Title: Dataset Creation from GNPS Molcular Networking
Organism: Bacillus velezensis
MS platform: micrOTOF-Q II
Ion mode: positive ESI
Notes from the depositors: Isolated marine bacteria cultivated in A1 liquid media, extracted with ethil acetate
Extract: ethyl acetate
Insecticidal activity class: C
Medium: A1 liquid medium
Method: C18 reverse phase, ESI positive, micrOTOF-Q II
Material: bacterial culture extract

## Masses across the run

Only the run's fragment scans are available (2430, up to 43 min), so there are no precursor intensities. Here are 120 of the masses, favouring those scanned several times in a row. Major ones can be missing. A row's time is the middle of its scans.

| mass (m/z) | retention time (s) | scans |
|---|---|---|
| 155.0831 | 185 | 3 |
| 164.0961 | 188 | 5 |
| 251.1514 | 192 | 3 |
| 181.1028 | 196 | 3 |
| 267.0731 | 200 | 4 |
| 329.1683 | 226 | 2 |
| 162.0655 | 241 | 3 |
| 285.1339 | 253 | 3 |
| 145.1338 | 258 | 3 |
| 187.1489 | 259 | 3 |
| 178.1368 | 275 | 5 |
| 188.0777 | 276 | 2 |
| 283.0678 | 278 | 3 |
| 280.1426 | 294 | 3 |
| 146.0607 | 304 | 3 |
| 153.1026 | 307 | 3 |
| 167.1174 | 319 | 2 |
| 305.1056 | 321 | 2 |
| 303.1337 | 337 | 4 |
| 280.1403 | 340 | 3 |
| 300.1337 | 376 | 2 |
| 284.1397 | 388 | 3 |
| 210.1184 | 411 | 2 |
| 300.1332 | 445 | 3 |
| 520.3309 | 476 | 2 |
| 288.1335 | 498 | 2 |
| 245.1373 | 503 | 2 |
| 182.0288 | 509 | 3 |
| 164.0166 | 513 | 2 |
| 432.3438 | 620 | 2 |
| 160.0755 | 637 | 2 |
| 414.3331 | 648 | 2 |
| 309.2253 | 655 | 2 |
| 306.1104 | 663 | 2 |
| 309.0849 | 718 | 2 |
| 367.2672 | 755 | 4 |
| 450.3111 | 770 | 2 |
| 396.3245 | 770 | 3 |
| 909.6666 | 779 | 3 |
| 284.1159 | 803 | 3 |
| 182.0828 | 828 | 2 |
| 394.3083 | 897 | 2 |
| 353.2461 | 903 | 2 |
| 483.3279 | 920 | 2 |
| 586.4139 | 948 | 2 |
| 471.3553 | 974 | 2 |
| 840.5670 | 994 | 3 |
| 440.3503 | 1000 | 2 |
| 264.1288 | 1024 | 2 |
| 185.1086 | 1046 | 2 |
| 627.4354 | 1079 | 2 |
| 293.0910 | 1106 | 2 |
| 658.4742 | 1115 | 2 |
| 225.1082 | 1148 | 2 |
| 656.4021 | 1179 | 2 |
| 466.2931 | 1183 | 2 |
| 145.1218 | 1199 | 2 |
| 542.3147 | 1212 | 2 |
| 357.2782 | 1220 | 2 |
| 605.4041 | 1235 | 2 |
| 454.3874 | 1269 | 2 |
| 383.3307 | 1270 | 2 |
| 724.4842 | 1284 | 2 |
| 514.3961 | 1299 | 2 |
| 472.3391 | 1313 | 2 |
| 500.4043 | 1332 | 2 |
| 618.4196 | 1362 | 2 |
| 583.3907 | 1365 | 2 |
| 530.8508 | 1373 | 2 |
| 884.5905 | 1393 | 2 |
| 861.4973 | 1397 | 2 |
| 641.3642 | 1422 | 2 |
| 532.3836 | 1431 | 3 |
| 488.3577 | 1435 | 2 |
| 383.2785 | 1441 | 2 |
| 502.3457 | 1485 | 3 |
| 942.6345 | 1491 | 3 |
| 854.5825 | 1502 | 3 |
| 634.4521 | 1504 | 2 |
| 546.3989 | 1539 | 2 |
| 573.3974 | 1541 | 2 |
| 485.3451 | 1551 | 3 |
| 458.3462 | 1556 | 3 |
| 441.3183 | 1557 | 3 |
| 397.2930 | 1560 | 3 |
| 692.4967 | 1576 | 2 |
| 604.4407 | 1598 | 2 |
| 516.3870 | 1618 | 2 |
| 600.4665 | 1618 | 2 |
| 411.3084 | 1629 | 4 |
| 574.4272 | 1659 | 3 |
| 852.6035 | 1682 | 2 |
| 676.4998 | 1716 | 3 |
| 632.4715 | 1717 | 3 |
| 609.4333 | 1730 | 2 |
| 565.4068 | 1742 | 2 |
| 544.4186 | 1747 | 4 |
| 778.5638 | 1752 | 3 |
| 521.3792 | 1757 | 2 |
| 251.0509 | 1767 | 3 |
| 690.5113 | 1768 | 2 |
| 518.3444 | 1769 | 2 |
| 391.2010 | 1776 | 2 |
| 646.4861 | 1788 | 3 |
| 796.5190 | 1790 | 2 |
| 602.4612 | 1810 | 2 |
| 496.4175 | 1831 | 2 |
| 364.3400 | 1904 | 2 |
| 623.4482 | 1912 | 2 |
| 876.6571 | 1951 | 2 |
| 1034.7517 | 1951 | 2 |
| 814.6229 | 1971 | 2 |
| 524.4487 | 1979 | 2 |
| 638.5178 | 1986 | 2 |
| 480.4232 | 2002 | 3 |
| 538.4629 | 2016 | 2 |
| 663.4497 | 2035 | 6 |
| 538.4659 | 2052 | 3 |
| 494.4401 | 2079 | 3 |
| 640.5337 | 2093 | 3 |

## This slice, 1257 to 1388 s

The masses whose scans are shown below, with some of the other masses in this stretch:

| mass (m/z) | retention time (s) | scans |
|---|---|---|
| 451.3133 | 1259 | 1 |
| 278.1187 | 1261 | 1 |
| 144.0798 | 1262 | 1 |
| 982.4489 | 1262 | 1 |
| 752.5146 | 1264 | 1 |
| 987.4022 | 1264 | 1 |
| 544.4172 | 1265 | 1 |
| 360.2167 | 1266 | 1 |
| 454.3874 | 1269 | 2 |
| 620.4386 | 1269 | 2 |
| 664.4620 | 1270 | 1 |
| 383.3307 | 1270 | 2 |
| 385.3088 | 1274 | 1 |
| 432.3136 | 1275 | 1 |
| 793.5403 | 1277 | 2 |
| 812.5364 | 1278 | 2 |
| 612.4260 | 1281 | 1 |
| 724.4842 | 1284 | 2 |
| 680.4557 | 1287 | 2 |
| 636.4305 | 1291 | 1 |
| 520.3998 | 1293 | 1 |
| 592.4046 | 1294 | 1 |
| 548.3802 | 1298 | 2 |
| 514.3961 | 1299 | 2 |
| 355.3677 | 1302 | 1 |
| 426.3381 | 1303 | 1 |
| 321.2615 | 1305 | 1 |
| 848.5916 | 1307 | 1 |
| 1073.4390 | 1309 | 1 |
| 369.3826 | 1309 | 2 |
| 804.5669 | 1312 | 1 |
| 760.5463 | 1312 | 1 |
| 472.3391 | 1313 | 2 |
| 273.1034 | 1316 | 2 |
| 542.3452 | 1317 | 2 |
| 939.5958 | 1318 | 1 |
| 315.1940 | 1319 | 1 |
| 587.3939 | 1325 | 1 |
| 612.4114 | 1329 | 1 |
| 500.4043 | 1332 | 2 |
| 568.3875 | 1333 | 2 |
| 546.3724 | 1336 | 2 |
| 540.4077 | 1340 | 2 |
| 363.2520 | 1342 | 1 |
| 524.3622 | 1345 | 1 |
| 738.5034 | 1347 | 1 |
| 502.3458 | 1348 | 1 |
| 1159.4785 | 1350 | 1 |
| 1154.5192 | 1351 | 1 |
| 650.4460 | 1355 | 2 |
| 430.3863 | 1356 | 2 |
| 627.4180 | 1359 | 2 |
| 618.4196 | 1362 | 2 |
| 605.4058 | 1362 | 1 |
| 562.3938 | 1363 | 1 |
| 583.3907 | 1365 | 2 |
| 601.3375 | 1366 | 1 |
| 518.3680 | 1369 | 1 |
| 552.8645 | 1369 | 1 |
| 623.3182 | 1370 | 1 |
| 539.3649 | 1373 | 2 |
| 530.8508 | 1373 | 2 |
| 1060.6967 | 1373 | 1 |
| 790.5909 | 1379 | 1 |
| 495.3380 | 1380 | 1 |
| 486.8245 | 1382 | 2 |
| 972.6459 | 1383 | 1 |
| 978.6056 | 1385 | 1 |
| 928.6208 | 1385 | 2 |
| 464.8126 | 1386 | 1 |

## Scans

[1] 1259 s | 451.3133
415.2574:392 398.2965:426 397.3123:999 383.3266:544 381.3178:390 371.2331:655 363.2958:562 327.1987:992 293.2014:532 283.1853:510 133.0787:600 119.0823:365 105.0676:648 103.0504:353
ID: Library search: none. Formula: undetermined.

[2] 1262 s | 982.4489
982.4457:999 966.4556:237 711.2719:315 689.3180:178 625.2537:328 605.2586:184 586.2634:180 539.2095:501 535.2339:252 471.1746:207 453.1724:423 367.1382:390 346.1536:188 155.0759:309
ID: Best ion formula, uncertain: C44H72NO23+. This ion alone may not settle the call.
Peaks:
367.1382 C18H23O8+
586.2634 C24H44NO15+
605.2586 C24H45O17+
625.2537 C23H45O19+
689.3180 C29H53O18+
711.2719 C30H47O19+
982.4457 C44H72NO23+ (precursor)

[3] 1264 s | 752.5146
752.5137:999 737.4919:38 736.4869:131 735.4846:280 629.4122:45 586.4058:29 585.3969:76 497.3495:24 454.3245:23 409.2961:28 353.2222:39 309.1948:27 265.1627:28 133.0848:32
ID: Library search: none. Ranked ion formulas (unconfirmed): C42H75NO8P+ 0.12; C44H70N3O7+ 0.09. Precursor loses NH3 to 735.4846.

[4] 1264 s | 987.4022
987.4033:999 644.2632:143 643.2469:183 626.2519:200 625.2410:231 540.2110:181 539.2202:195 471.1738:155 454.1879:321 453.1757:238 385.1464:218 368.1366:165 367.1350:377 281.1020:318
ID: C44H68NaO23+; most likely C44H68O23 as [M+Na]+. No structure assigned. This scan alone may not settle the call.
Possible structures for C44H68O23 [M+Na]+ (probability):
0.16 CC(O)CC(=O)OC(C)CC(=O)OC(C)CC(=O)OC(C)CC(=O)OC(C)CC(=O)OC(C)CC(=O)OC(C)CC(=O)OC(C)CC(=O)OC(C)CC(=O)OC(C)CC(=O)OC(C)CC(=O)O (in silico)
0.84 none of these
Peaks:
281.1020 C14H17O6+
987.4033 C44H68NaO23+ (precursor)

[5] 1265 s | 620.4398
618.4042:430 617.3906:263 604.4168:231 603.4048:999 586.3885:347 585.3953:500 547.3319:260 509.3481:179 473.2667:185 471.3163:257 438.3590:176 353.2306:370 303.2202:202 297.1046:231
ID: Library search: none. Formula: undetermined. Precursor loses NH3 to 603.4048, H2O + NH3 to 585.3953.

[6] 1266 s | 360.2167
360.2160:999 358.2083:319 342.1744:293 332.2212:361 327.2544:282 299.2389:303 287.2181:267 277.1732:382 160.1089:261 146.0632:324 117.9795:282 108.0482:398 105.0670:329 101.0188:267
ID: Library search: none. Formula: undetermined. Precursor loses CO to 332.2212.

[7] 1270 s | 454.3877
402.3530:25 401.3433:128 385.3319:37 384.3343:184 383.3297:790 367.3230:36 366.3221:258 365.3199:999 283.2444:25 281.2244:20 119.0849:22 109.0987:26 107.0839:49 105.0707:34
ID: Best ion formula, uncertain: C27H52NO4+. Class: Steroids and steroid derivatives.
Possible structures for C27H48O4 [M+NH4]+ (probability):
0.08 Cholestane-3,7,12,25-tetrol, CC(CCCC(C)(C)O)C1CCC2C3C(O)CC4CC(O)CCC4(C)C3CC(O)C12C
0.05 5beta-Cholestane-3alpha,7alpha,12alpha,23-tetrol, CC(C)CC(O)CC(C)C1CCC2C3C(O)CC4CC(O)CCC4(C)C3CC(O)C12C
0.04 5beta-cholestane-3alpha,7alpha,12alpha,24-tetrol, CC(C)C(O)CCC(C)C1CCC2C3C(O)CC4CC(O)CCC4(C)C3CC(O)C12C
0.03 5beta-cholestane-3alpha,7alpha,12alpha,26-tetrol, CC(CO)CCCC(C)C1CCC2C3C(O)CC4CC(O)CCC4(C)C3CC(O)C12C
0.80 none of these
Peaks:
107.0839 C8H11+
365.3199 C27H41+
383.3297 C27H43O+
401.3433 C27H45O2+ loss of 2 H2O + NH3

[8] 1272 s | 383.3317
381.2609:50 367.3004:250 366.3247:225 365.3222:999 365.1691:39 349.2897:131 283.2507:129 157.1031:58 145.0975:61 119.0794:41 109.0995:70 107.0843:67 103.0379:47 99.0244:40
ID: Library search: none. Ranked ion formulas (unconfirmed): C27H43O+ 0.94. Under C27H43O+: fragment formulas: 367.3004 C26H39O+, 365.3222 C27H41+, 349.2897 C26H37+, 109.0995 C8H13+, 107.0843 C8H11+. Precursor loses H2O to 365.3222.

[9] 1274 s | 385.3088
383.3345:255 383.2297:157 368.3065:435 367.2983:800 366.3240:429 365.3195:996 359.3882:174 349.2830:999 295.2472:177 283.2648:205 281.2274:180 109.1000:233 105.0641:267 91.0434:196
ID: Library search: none. Formula: undetermined. Precursor loses H2O to 367.2983, 2 H2O to 349.2830.

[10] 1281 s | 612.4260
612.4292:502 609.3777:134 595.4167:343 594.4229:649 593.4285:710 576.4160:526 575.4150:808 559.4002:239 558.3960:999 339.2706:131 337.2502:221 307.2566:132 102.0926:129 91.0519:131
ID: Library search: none. Formula: undetermined. Precursor loses 3 H2O to 558.3960. By mass alone: 102.0926 C5H12NO+.

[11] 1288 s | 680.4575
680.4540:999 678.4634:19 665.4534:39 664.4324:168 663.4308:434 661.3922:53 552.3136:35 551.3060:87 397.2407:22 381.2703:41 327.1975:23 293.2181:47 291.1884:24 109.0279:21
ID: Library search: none. Ranked ion formulas (unconfirmed): C40H62N3O6+ 0.08. Precursor loses NH3 to 663.4308.

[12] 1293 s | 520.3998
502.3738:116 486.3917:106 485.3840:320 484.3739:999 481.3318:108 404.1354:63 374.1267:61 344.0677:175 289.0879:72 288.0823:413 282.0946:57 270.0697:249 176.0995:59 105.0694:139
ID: Best ion formula, uncertain: C31H54NO5+.
Peaks:
105.0694 C8H9+
484.3739 C31H50NO3+ loss of 2 H2O

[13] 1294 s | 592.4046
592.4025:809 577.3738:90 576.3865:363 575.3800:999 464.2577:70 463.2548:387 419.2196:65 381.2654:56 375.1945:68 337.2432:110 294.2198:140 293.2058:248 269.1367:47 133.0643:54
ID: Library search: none. Formula: undetermined.

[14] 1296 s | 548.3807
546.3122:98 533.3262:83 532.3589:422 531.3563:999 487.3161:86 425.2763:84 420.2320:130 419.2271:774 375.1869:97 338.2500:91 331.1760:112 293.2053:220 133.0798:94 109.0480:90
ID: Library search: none. Formula: undetermined.

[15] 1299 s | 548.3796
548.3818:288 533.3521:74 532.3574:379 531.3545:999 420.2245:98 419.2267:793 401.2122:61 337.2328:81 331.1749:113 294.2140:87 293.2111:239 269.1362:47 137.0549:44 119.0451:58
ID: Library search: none. Formula: undetermined. Precursor loses NH3 to 531.3545.

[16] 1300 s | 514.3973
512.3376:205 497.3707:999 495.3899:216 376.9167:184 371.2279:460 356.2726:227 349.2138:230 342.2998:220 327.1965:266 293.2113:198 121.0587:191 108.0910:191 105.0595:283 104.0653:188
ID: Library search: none. Formula: undetermined. Precursor loses NH3 to 497.3707.

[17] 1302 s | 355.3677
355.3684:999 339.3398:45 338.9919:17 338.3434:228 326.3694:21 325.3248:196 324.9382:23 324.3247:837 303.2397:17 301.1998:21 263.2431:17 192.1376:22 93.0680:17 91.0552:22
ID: C22H47N2O+; most likely C22H46N2O as [M+H]+. No structure assigned.
Peaks:
324.3247 C21H42NO+ loss of CH5N
338.3434 C22H44NO+ loss of NH3
355.3684 C22H47N2O+ (precursor)

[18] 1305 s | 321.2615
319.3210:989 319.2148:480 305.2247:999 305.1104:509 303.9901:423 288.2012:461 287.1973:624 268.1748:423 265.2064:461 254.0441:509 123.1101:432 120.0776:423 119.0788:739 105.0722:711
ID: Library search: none. Formula: undetermined.

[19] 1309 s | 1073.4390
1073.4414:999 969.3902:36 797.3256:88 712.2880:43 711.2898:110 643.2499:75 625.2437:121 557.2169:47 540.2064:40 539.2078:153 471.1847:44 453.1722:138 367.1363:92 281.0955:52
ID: C48H74NaO25+; most likely C48H74O25 as [M+Na]+. No structure assigned.
Possible structures for C48H74O25 [M+Na]+ (probability):
0.15 CC(O)CC(=O)OC(C)CC(=O)OC(C)CC(=O)OC(C)CC(=O)OC(C)CC(=O)OC(C)CC(=O)OC(C)CC(=O)OC(C)CC(=O)OC(C)CC(=O)OC(C)CC(=O)OC(C)CC(=O)OC(C)CC(=O)O (in silico)
0.85 none of these

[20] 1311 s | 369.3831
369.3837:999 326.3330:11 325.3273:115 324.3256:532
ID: Likely Stearamidopropyl dimethylamine, CCCCCCCCCCCCCCCCCC(=O)NCCCN(C)C or a close isomer (C23H48N2O, [M+H]+). Class: Fatty Acyls.
Peaks:
324.3256 C21H42NO+ loss of C2H7N
369.3837 C23H49N2O+ (precursor)

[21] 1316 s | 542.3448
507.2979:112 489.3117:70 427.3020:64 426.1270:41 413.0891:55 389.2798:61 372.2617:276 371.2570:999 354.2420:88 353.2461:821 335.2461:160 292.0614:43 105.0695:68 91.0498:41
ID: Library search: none. Ranked ion formulas (unconfirmed): C32H48NO6+ 0.14.

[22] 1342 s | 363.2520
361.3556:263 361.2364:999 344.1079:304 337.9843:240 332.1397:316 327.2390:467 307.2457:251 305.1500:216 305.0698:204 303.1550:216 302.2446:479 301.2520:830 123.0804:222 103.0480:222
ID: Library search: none. Ranked ion formulas (unconfirmed): C22H35O4+ 0.16. By mass alone: 103.0480 C3H7N2O2+.

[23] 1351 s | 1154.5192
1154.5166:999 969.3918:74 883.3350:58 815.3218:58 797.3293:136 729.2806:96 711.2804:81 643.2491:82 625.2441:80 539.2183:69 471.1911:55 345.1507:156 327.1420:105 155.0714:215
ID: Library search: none. Formula: undetermined.

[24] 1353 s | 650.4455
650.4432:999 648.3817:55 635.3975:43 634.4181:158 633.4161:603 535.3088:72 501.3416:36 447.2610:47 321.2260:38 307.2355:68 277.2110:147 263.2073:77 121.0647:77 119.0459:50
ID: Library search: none. Ranked ion formulas (unconfirmed): C39H60N3O5+ 0.11. Precursor loses NH3 to 633.4161.

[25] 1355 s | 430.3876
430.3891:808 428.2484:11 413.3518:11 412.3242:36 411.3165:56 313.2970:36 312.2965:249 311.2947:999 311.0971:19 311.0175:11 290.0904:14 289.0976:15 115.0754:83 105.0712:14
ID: Tentatively bis(2-hydroxyethyl)-methyl-(2-octadecanoyloxyethyl)azanium, CCCCCCCCCCCCCCCCCC(=O)OCC[N+](C)(CCO)CCO or a related isomer (C25H52NO4, [M]+).
Peaks:
115.0754 C6H11O2+
311.2947 C20H39O2+ loss of C5H13NO2
430.3891 C25H52NO4+ (precursor)

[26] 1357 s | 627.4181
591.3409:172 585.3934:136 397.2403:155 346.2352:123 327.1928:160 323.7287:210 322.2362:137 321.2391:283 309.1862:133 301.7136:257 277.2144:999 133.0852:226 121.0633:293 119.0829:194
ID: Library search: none. Ranked ion formulas (unconfirmed): C37H59N2O4S+ 0.65. Under C37H59N2O4S+: peaks explained: 585.3934 C36H57O4S+, 397.2403 C22H37O4S+, 346.2352 C21H32NO3+, 327.1928 C21H27O3+, 321.2391 C20H33O3+, 277.2144 C18H29O2+, 121.0633 C8H9O+.

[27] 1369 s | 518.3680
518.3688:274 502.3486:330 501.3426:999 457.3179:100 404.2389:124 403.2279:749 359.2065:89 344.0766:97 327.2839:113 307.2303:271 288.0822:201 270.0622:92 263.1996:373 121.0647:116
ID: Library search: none. Ranked ion formulas (unconfirmed): C27H52NO8+ 0.60. If right, neutral C27H48O8, [M+NH4]+. Under C27H52NO8+: fragments: 501.3426 C27H49O8+, 457.3179 C25H45O7+, 403.2279 C20H35O8+, 359.2065 C18H31O7+, 327.2839 C20H39O3+, 263.1996 C17H27O2+, 121.0647 C8H9O+. Precursor loses NH3 to 501.3426.

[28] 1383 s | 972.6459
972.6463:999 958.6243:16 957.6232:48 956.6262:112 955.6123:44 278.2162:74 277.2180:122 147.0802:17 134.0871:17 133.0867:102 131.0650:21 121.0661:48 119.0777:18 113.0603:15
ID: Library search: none. Formula: undetermined. Precursor loses NH3 to 955.6123.

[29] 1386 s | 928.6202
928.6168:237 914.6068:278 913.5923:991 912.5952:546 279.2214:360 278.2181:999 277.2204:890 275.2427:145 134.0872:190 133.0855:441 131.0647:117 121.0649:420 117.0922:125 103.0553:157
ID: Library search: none. Formula: undetermined. By mass alone: 117.0922 C6H13O2+.

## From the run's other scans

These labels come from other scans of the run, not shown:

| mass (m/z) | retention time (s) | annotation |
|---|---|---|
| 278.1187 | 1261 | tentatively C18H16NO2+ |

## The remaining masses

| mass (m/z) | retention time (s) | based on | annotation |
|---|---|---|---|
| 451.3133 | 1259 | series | likely a PEG-type polymer or detergent, one of a series 44.026 Da apart in neutral mass |
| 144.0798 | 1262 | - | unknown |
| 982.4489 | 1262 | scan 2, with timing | probably [M+NH4]+ of the molecule that gives 987.4022 (C44H68O23) |
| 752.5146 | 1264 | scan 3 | unknown |
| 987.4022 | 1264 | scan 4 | probably C44H68O23 [M+Na]+ |
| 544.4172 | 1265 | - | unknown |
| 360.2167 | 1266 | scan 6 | unknown |
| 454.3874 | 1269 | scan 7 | tentatively C27H52NO4+ |
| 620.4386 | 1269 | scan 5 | unknown |
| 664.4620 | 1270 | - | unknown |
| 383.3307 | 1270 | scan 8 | unknown |
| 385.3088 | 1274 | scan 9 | unknown |
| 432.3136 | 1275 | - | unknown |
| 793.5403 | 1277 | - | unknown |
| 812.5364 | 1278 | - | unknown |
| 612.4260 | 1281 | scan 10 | unknown |
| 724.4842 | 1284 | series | likely a PEG-type polymer or detergent, one of a series 44.026 Da apart in neutral mass |
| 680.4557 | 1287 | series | likely a PEG-type polymer or detergent, one of a series 44.026 Da apart in neutral mass |
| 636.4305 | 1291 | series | likely a PEG-type polymer or detergent, one of a series 44.026 Da apart in neutral mass |
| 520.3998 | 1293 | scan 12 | tentatively C31H54NO5+ |
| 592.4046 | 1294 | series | likely a PEG-type polymer or detergent, one of a series 44.026 Da apart in neutral mass |
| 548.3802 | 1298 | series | likely a PEG-type polymer or detergent, one of a series 44.026 Da apart in neutral mass |
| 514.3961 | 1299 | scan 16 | unknown |
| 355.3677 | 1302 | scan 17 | probably C22H46N2O [M+H]+ |
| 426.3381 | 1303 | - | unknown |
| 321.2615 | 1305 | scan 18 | unknown |
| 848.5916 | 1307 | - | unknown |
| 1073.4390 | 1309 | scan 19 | probably C48H74O25 [M+Na]+ |
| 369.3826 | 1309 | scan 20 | likely Stearamidopropyl dimethylamine or an isomer, C23H48N2O [M+H]+, usually a lab contaminant |
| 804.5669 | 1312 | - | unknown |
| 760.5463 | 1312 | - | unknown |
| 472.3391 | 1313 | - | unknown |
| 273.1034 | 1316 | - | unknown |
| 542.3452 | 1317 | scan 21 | unknown |
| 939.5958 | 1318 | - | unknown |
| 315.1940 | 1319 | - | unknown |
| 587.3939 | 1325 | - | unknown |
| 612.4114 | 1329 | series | likely a PEG-type polymer or detergent, one of a series 44.026 Da apart in neutral mass |
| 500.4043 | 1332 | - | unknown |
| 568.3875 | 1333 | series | likely a PEG-type polymer or detergent, one of a series 44.026 Da apart in neutral mass |
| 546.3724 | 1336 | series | likely a PEG-type polymer or detergent, one of a series 44.026 Da apart in neutral mass |
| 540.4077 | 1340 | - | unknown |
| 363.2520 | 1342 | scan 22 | unknown |
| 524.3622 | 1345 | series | likely a PEG-type polymer or detergent, one of a series 44.026 Da apart in neutral mass |
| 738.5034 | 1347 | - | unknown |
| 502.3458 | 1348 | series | likely a PEG-type polymer or detergent, one of a series 44.026 Da apart in neutral mass |
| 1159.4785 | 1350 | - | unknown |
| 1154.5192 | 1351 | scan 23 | unknown |
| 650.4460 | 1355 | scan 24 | unknown |
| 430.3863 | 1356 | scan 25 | tentatively bis(2-hydroxyethyl)-methyl-(2-octadecanoyloxyethyl)azanium or an isomer, C25H52NO4 [M]+, usually a lab contaminant |
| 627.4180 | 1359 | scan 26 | unknown |
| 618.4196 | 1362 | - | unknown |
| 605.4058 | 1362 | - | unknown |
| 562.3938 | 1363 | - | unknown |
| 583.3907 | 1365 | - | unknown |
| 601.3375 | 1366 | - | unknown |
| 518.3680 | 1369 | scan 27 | unknown |
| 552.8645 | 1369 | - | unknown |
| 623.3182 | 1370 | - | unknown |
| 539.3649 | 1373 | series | likely a PEG-type polymer or detergent, one of a series 44.026 Da apart in neutral mass |
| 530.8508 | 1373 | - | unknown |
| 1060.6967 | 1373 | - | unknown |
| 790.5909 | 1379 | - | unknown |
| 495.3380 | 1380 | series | likely a PEG-type polymer or detergent, one of a series 44.026 Da apart in neutral mass |
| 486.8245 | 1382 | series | likely a PEG-type polymer or detergent, one of a series 44.026 Da apart in neutral mass |
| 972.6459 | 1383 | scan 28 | unknown |
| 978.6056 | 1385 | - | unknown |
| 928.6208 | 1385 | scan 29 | unknown |
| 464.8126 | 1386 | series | likely a PEG-type polymer or detergent, one of a series 44.026 Da apart in neutral mass |

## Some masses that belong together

- At 1264 s, 2 masses probably come from one molecule, C44H68O23: 987.4022 [M+Na]+ and 982.4489 [M+NH4]+.